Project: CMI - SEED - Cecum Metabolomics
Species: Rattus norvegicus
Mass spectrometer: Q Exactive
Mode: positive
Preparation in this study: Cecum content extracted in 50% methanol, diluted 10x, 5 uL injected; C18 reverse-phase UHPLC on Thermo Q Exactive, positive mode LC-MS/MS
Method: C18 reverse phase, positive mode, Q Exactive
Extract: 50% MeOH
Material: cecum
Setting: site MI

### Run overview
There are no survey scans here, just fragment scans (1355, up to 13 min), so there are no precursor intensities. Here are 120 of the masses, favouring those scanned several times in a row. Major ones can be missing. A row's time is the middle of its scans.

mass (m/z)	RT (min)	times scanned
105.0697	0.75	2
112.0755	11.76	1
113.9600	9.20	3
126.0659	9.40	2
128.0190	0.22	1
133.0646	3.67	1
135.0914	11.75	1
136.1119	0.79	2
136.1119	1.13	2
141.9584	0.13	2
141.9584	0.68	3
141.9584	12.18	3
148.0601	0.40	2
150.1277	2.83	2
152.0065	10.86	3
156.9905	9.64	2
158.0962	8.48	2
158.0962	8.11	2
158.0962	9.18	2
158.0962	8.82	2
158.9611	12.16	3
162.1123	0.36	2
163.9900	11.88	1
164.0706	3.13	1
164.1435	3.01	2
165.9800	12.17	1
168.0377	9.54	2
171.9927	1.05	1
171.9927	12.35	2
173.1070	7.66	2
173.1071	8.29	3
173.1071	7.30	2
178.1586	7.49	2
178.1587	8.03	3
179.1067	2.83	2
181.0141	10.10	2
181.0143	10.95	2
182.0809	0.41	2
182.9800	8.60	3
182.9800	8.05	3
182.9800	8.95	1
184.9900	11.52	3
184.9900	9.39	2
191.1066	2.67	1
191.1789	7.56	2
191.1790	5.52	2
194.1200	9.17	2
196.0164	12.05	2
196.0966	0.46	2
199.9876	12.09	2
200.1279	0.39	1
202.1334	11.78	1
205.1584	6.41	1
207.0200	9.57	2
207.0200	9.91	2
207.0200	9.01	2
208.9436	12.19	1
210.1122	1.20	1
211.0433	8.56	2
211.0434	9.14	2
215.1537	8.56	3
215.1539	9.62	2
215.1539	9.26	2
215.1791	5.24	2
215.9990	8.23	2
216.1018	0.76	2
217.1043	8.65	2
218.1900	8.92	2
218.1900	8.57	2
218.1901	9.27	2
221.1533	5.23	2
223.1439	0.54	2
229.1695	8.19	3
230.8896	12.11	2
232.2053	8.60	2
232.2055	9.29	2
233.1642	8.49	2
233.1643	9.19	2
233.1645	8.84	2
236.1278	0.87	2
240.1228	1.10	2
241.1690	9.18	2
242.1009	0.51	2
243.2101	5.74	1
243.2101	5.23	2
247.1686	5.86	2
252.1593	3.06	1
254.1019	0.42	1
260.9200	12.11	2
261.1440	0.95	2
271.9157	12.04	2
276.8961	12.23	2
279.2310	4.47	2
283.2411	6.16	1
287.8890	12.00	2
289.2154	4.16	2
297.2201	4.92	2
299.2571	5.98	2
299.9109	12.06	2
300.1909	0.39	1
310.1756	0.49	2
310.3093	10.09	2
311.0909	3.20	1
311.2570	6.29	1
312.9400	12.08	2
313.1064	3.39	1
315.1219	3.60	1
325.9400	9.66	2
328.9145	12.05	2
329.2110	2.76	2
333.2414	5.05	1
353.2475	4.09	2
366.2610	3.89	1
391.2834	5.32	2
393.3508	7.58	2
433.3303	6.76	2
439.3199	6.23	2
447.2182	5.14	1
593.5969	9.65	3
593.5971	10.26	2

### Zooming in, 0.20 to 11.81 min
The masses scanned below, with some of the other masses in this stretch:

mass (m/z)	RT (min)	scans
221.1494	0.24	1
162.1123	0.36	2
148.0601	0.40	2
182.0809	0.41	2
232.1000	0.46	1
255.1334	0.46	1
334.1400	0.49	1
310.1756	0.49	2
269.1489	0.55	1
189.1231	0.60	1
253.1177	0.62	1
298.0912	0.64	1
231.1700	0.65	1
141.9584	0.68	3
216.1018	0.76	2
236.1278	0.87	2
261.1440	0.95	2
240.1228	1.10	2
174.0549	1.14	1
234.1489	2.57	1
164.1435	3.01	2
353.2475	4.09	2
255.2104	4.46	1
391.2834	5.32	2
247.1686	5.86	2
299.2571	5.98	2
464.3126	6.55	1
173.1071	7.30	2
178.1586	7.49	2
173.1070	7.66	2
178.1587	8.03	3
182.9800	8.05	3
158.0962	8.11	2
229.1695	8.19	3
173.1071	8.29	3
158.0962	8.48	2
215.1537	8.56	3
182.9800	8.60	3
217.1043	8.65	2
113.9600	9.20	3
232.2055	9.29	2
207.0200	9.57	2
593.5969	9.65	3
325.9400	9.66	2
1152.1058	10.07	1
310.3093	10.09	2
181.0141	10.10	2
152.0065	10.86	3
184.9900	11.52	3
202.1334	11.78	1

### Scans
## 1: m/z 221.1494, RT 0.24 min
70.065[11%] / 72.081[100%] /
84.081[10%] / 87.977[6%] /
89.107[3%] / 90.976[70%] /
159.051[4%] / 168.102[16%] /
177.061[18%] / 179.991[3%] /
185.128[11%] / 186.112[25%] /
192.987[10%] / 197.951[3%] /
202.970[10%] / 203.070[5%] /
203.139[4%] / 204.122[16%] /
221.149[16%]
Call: Likely formula C9H20N2O4 ([M+H]+, ion C9H21N2O4+).
Chance of each structure for C9H20N2O4 [M+H]+:
- NCCCCNCC(=O)C(O)C(O)CO (in silico): 17%
- none of these: 83%
Peak assignments:
- m/z 70.065 C4H8N+
- m/z 72.081 C4H10N+
- m/z 84.081 C5H10N+
- m/z 168.102 C9H14NO2+
- m/z 185.128 C9H17N2O2+
- m/z 186.112 C9H16NO3+
- m/z 203.139 C9H19N2O3+
- m/z 204.122 C9H18NO4+
- m/z 221.149 precursor

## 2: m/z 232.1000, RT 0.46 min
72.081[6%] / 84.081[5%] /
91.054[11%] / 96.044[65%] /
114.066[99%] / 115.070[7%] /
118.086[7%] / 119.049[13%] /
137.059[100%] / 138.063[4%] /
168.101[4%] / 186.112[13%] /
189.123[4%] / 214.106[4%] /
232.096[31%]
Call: Tentative composition C10H18NO3S+. This ion alone may not settle the call.
Peak assignments:
- m/z 72.081 C4H10N+
- m/z 84.081 C5H10N+
- m/z 91.054 C7H7+
- m/z 96.044 C5H6NO+
- m/z 118.086 C5H12NO2+
- m/z 119.049 C8H7O+
- m/z 137.059 C8H9O2+
- m/z 168.101 C9H14NO2+
- m/z 186.112 C9H16NO3+

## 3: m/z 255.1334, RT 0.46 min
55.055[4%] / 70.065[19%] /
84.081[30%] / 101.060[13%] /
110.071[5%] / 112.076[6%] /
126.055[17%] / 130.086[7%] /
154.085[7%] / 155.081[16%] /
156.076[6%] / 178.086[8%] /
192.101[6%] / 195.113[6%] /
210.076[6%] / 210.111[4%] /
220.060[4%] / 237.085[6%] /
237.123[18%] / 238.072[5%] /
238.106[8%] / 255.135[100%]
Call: The ion is C12H19N2O4+.
Peak assignments:
- m/z 55.055 C4H7+
- m/z 70.065 C4H8N+
- m/z 84.081 C5H10N+
- m/z 101.060 C5H9O2+
- m/z 112.076 C6H10NO+
- m/z 126.055 C6H8NO2+
- m/z 130.086 C6H12NO2+
- m/z 154.085 C8H12NO2+
- m/z 155.081 C7H11N2O2+
- m/z 178.086 C10H12NO2+
- m/z 195.113 C10H15N2O2+
- m/z 210.076 C10H12NO4+
- m/z 210.111 C11H16NO3+
- m/z 237.123 C12H17N2O3+
- m/z 238.106 C12H16NO4+
- m/z 255.135 precursor

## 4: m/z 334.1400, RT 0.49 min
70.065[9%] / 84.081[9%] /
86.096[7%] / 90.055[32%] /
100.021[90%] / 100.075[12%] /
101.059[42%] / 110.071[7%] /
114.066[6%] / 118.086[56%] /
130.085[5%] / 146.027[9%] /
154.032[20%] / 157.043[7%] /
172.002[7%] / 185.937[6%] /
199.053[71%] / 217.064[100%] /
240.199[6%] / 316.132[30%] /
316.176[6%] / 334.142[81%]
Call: Fragments with one fitting formula: 118.086 C5H12NO2+, 114.066 C4H8N3O+, 110.071 C5H8N3+, 100.075 C5H10NO+, 90.055 C3H8NO2+, 86.096 C5H12N+, 84.081 C5H10N+, 70.065 C4H8N+.

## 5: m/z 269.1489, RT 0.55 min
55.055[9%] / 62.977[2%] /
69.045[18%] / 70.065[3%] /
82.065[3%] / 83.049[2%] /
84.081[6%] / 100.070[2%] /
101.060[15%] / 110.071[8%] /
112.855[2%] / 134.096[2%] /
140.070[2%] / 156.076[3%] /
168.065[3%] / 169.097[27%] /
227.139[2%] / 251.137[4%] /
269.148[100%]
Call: Tentative composition C13H21N2O4+. This ion alone may not settle the call.
Peak assignments:
- m/z 55.055 C4H7+
- m/z 69.045 C3H5N2+
- m/z 70.065 C4H8N+
- m/z 82.065 C5H8N+
- m/z 83.049 C5H7O+
- m/z 84.081 C5H10N+
- m/z 101.060 C5H9O2+
- m/z 134.096 C9H12N+
- m/z 140.070 C7H10NO2+
- m/z 168.065 C8H10NO3+
- m/z 169.097 C8H13N2O2+
- m/z 227.139 C11H19N2O3+
- m/z 269.148 precursor

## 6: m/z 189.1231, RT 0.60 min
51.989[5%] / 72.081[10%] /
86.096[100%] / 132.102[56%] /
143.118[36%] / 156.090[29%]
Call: Likely formula C8H16N2O3 ([M+H]+, ion C8H17N2O3+). Likely class: Carboxylic acids and derivatives.
Chance of each structure for C8H16N2O3 [M+H]+:
- Gly-Ile, CCC(C)C(NC(=O)CN)C(=O)O: 15%
- Gly-Leu, CC(C)CC(NC(=O)CN)C(=O)O: 12%
- none of these: 73%
Peak assignments:
- m/z 72.081 C4H10N+
- m/z 86.096 C5H12N+
- m/z 132.102 C6H14NO2+
- m/z 143.118 C7H15N2O+

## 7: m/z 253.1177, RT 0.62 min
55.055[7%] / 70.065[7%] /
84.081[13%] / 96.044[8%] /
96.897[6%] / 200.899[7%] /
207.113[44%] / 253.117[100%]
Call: The ion is C12H17N2O4+. Likely class: Carboxylic acids and derivatives.
Chance of each structure for C12H16N2O4 [M+H]+:
- 3-methyl-2-[(2-pyridin-3-yloxyacetyl)amino]butanoic acid, CC(C)C(NC(=O)COc1cccnc1)C(=O)O: 16%
- none of these: 84%
Peak assignments:
- m/z 70.065 C4H8N+
- m/z 84.081 C5H10N+
- m/z 96.044 C5H6NO+
- m/z 207.113 C11H15N2O2+
- m/z 253.117 precursor

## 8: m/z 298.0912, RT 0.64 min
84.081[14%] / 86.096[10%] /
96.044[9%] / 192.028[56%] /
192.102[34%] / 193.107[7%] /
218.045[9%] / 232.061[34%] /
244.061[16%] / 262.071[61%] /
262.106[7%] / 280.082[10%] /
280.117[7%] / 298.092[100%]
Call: Likely formula C13H15NO7 ([M+H]+, ion C13H16NO7+).
Peak assignments:
- m/z 84.081 C5H10N+
- m/z 86.096 C5H12N+
- m/z 96.044 C5H6NO+
- m/z 192.028 C9H6NO4+
- m/z 192.102 C11H14NO2+
- m/z 218.045 C11H8NO4+
- m/z 232.061 C12H10NO4+
- m/z 244.061 C13H10NO4+
- m/z 262.071 C13H12NO5+
- m/z 280.082 C13H14NO6+
- m/z 298.092 precursor

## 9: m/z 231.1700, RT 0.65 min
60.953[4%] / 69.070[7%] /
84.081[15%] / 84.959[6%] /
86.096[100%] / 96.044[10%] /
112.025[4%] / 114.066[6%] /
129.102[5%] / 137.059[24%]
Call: Likely formula C11H22N2O3 ([M+H]+, ion C11H23N2O3+). Likely class: Carboxylic acids and derivatives.
Peak assignments:
- m/z 69.070 C5H9+
- m/z 84.081 C5H10N+
- m/z 86.096 C5H12N+
- m/z 96.044 C5H6NO+
- m/z 129.102 C6H13N2O+

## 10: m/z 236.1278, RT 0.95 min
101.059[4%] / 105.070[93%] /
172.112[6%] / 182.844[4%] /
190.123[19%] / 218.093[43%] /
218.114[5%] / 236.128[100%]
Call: The ion is C13H18NO3+. Likely class: Carboxylic acids and derivatives.
Peak assignments:
- m/z 101.059 C5H9O2+
- m/z 105.070 C8H9+
- m/z 172.112 C12H14N+
- m/z 190.123 C12H16NO+
- m/z 218.093 C13H14O3+•
- m/z 236.128 precursor

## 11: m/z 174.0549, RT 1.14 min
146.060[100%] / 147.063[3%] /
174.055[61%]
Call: Likely formula C10H7NO2 ([M+H]+, ion C10H8NO2+).
Chance of each structure for C10H7NO2 [M+H]+:
- 2-quinolinecarboxylic acid, O=C(O)c1ccc2ccccc2n1: 32%
- N-Phenylmaleimide, O=C1C=CC(=O)N1c1ccccc1: 4%
- none of these: 64%
Peak assignments:
- m/z 146.060 C9H8NO+
- m/z 174.055 precursor

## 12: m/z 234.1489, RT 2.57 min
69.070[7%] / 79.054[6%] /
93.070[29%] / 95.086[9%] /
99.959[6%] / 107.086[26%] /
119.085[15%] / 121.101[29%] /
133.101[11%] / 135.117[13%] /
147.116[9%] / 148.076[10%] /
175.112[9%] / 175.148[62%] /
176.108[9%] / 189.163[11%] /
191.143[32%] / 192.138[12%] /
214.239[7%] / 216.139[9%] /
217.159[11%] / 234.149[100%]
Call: Tentative composition C14H20NO2+.
Peak assignments:
- m/z 69.070 C5H9+
- m/z 79.054 C6H7+
- m/z 93.070 C7H9+
- m/z 95.086 C7H11+
- m/z 107.086 C8H11+
- m/z 119.085 C9H11+
- m/z 121.101 C9H13+
- m/z 133.101 C10H13+
- m/z 135.117 C10H15+
- m/z 147.116 C11H15+
- m/z 148.076 C9H10NO+
- m/z 175.112 C12H15O+
- m/z 175.148 C13H19+
- m/z 176.108 C11H14NO+
- m/z 191.143 C13H19O+
- m/z 192.138 C12H18NO+
- m/z 216.139 C14H18NO+
- m/z 234.149 precursor

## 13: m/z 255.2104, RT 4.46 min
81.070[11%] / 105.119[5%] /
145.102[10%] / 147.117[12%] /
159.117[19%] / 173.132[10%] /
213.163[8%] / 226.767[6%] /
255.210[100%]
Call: The ion is C19H27+. Likely class: Steroids and steroid derivatives.
Peak assignments:
- m/z 81.070 C6H9+
- m/z 145.102 C11H13+
- m/z 147.117 C11H15+
- m/z 159.117 C12H15+
- m/z 173.132 C13H17+
- m/z 213.163 C16H21+
- m/z 255.210 precursor

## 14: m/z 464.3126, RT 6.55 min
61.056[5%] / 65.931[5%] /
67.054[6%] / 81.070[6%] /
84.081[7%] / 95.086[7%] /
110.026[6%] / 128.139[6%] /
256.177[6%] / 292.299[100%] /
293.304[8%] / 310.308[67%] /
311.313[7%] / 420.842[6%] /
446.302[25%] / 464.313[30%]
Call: Likely the lipid LPE O-18:2 (C23H46NO6P, [M+H]+). This scan alone may not settle the call.
Peak assignments:
- m/z 67.054 C5H7+
- m/z 81.070 C6H9+
- m/z 84.081 C5H10N+
- m/z 95.086 C7H11+
- m/z 292.299 C20H38N+
- m/z 446.302 C23H45NO5P+
- m/z 464.313 precursor

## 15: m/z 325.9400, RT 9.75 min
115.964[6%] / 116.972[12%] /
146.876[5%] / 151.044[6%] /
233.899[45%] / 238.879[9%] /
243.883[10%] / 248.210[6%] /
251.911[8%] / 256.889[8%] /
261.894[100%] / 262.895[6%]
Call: Reads as inorganic or metal-containing ion.

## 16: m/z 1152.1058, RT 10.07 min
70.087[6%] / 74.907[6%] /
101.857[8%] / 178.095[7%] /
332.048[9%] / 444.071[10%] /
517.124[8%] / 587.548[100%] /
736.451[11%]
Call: The ion is C72H144N4NaO4+. This ion alone may not settle the call. Much of the strong signal is not assigned to this ion.

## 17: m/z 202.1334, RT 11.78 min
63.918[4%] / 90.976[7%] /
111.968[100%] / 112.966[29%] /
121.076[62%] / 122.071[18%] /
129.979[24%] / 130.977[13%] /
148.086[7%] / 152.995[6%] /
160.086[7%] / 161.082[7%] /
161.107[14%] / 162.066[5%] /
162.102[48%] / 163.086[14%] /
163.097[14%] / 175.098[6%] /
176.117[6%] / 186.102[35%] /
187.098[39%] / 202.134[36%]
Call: Tentative composition C12H16N3+.

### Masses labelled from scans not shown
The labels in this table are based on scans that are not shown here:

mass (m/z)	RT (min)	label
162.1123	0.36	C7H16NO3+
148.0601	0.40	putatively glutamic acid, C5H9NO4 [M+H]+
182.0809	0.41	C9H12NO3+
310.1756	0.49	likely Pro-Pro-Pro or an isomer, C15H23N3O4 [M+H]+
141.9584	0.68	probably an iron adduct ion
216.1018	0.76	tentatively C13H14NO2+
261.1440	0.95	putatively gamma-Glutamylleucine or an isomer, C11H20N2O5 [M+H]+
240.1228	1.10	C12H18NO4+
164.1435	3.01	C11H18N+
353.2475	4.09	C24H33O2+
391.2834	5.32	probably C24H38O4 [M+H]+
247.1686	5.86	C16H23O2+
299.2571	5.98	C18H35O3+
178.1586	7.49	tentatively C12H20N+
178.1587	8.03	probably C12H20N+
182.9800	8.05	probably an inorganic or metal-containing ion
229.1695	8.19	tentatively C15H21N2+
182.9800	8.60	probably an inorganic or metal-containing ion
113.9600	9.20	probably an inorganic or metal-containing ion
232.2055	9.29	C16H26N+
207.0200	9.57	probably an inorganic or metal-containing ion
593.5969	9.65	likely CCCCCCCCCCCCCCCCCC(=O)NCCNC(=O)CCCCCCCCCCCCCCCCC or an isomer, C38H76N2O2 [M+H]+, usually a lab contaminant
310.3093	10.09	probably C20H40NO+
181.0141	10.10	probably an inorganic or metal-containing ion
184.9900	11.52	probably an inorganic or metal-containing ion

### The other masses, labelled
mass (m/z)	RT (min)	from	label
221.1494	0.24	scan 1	probably C9H20N2O4 [M+H]+
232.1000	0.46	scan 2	tentatively C10H18NO3S+
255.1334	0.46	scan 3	C12H19N2O4+
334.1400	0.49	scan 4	unlabelled
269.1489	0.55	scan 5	tentatively C13H21N2O4+
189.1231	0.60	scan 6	probably C8H16N2O3 [M+H]+
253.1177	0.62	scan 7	C12H17N2O4+
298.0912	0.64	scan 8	probably C13H15NO7 [M+H]+
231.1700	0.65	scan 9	probably C11H22N2O3 [M+H]+
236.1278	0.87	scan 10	C13H18NO3+
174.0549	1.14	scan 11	probably C10H7NO2 [M+H]+
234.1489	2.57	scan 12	tentatively C14H20NO2+
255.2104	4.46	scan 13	C19H27+
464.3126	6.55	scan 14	likely LPE O-18:2, C23H46NO6P [M+H]+
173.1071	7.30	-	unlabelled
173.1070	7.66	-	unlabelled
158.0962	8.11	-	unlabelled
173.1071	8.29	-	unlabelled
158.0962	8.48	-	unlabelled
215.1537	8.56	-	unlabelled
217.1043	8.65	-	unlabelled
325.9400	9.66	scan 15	probably an inorganic or metal-containing ion
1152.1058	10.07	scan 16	probably C72H144N4NaO4+ (the spectrum may be mixed)
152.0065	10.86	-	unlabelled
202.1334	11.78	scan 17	tentatively C12H16N3+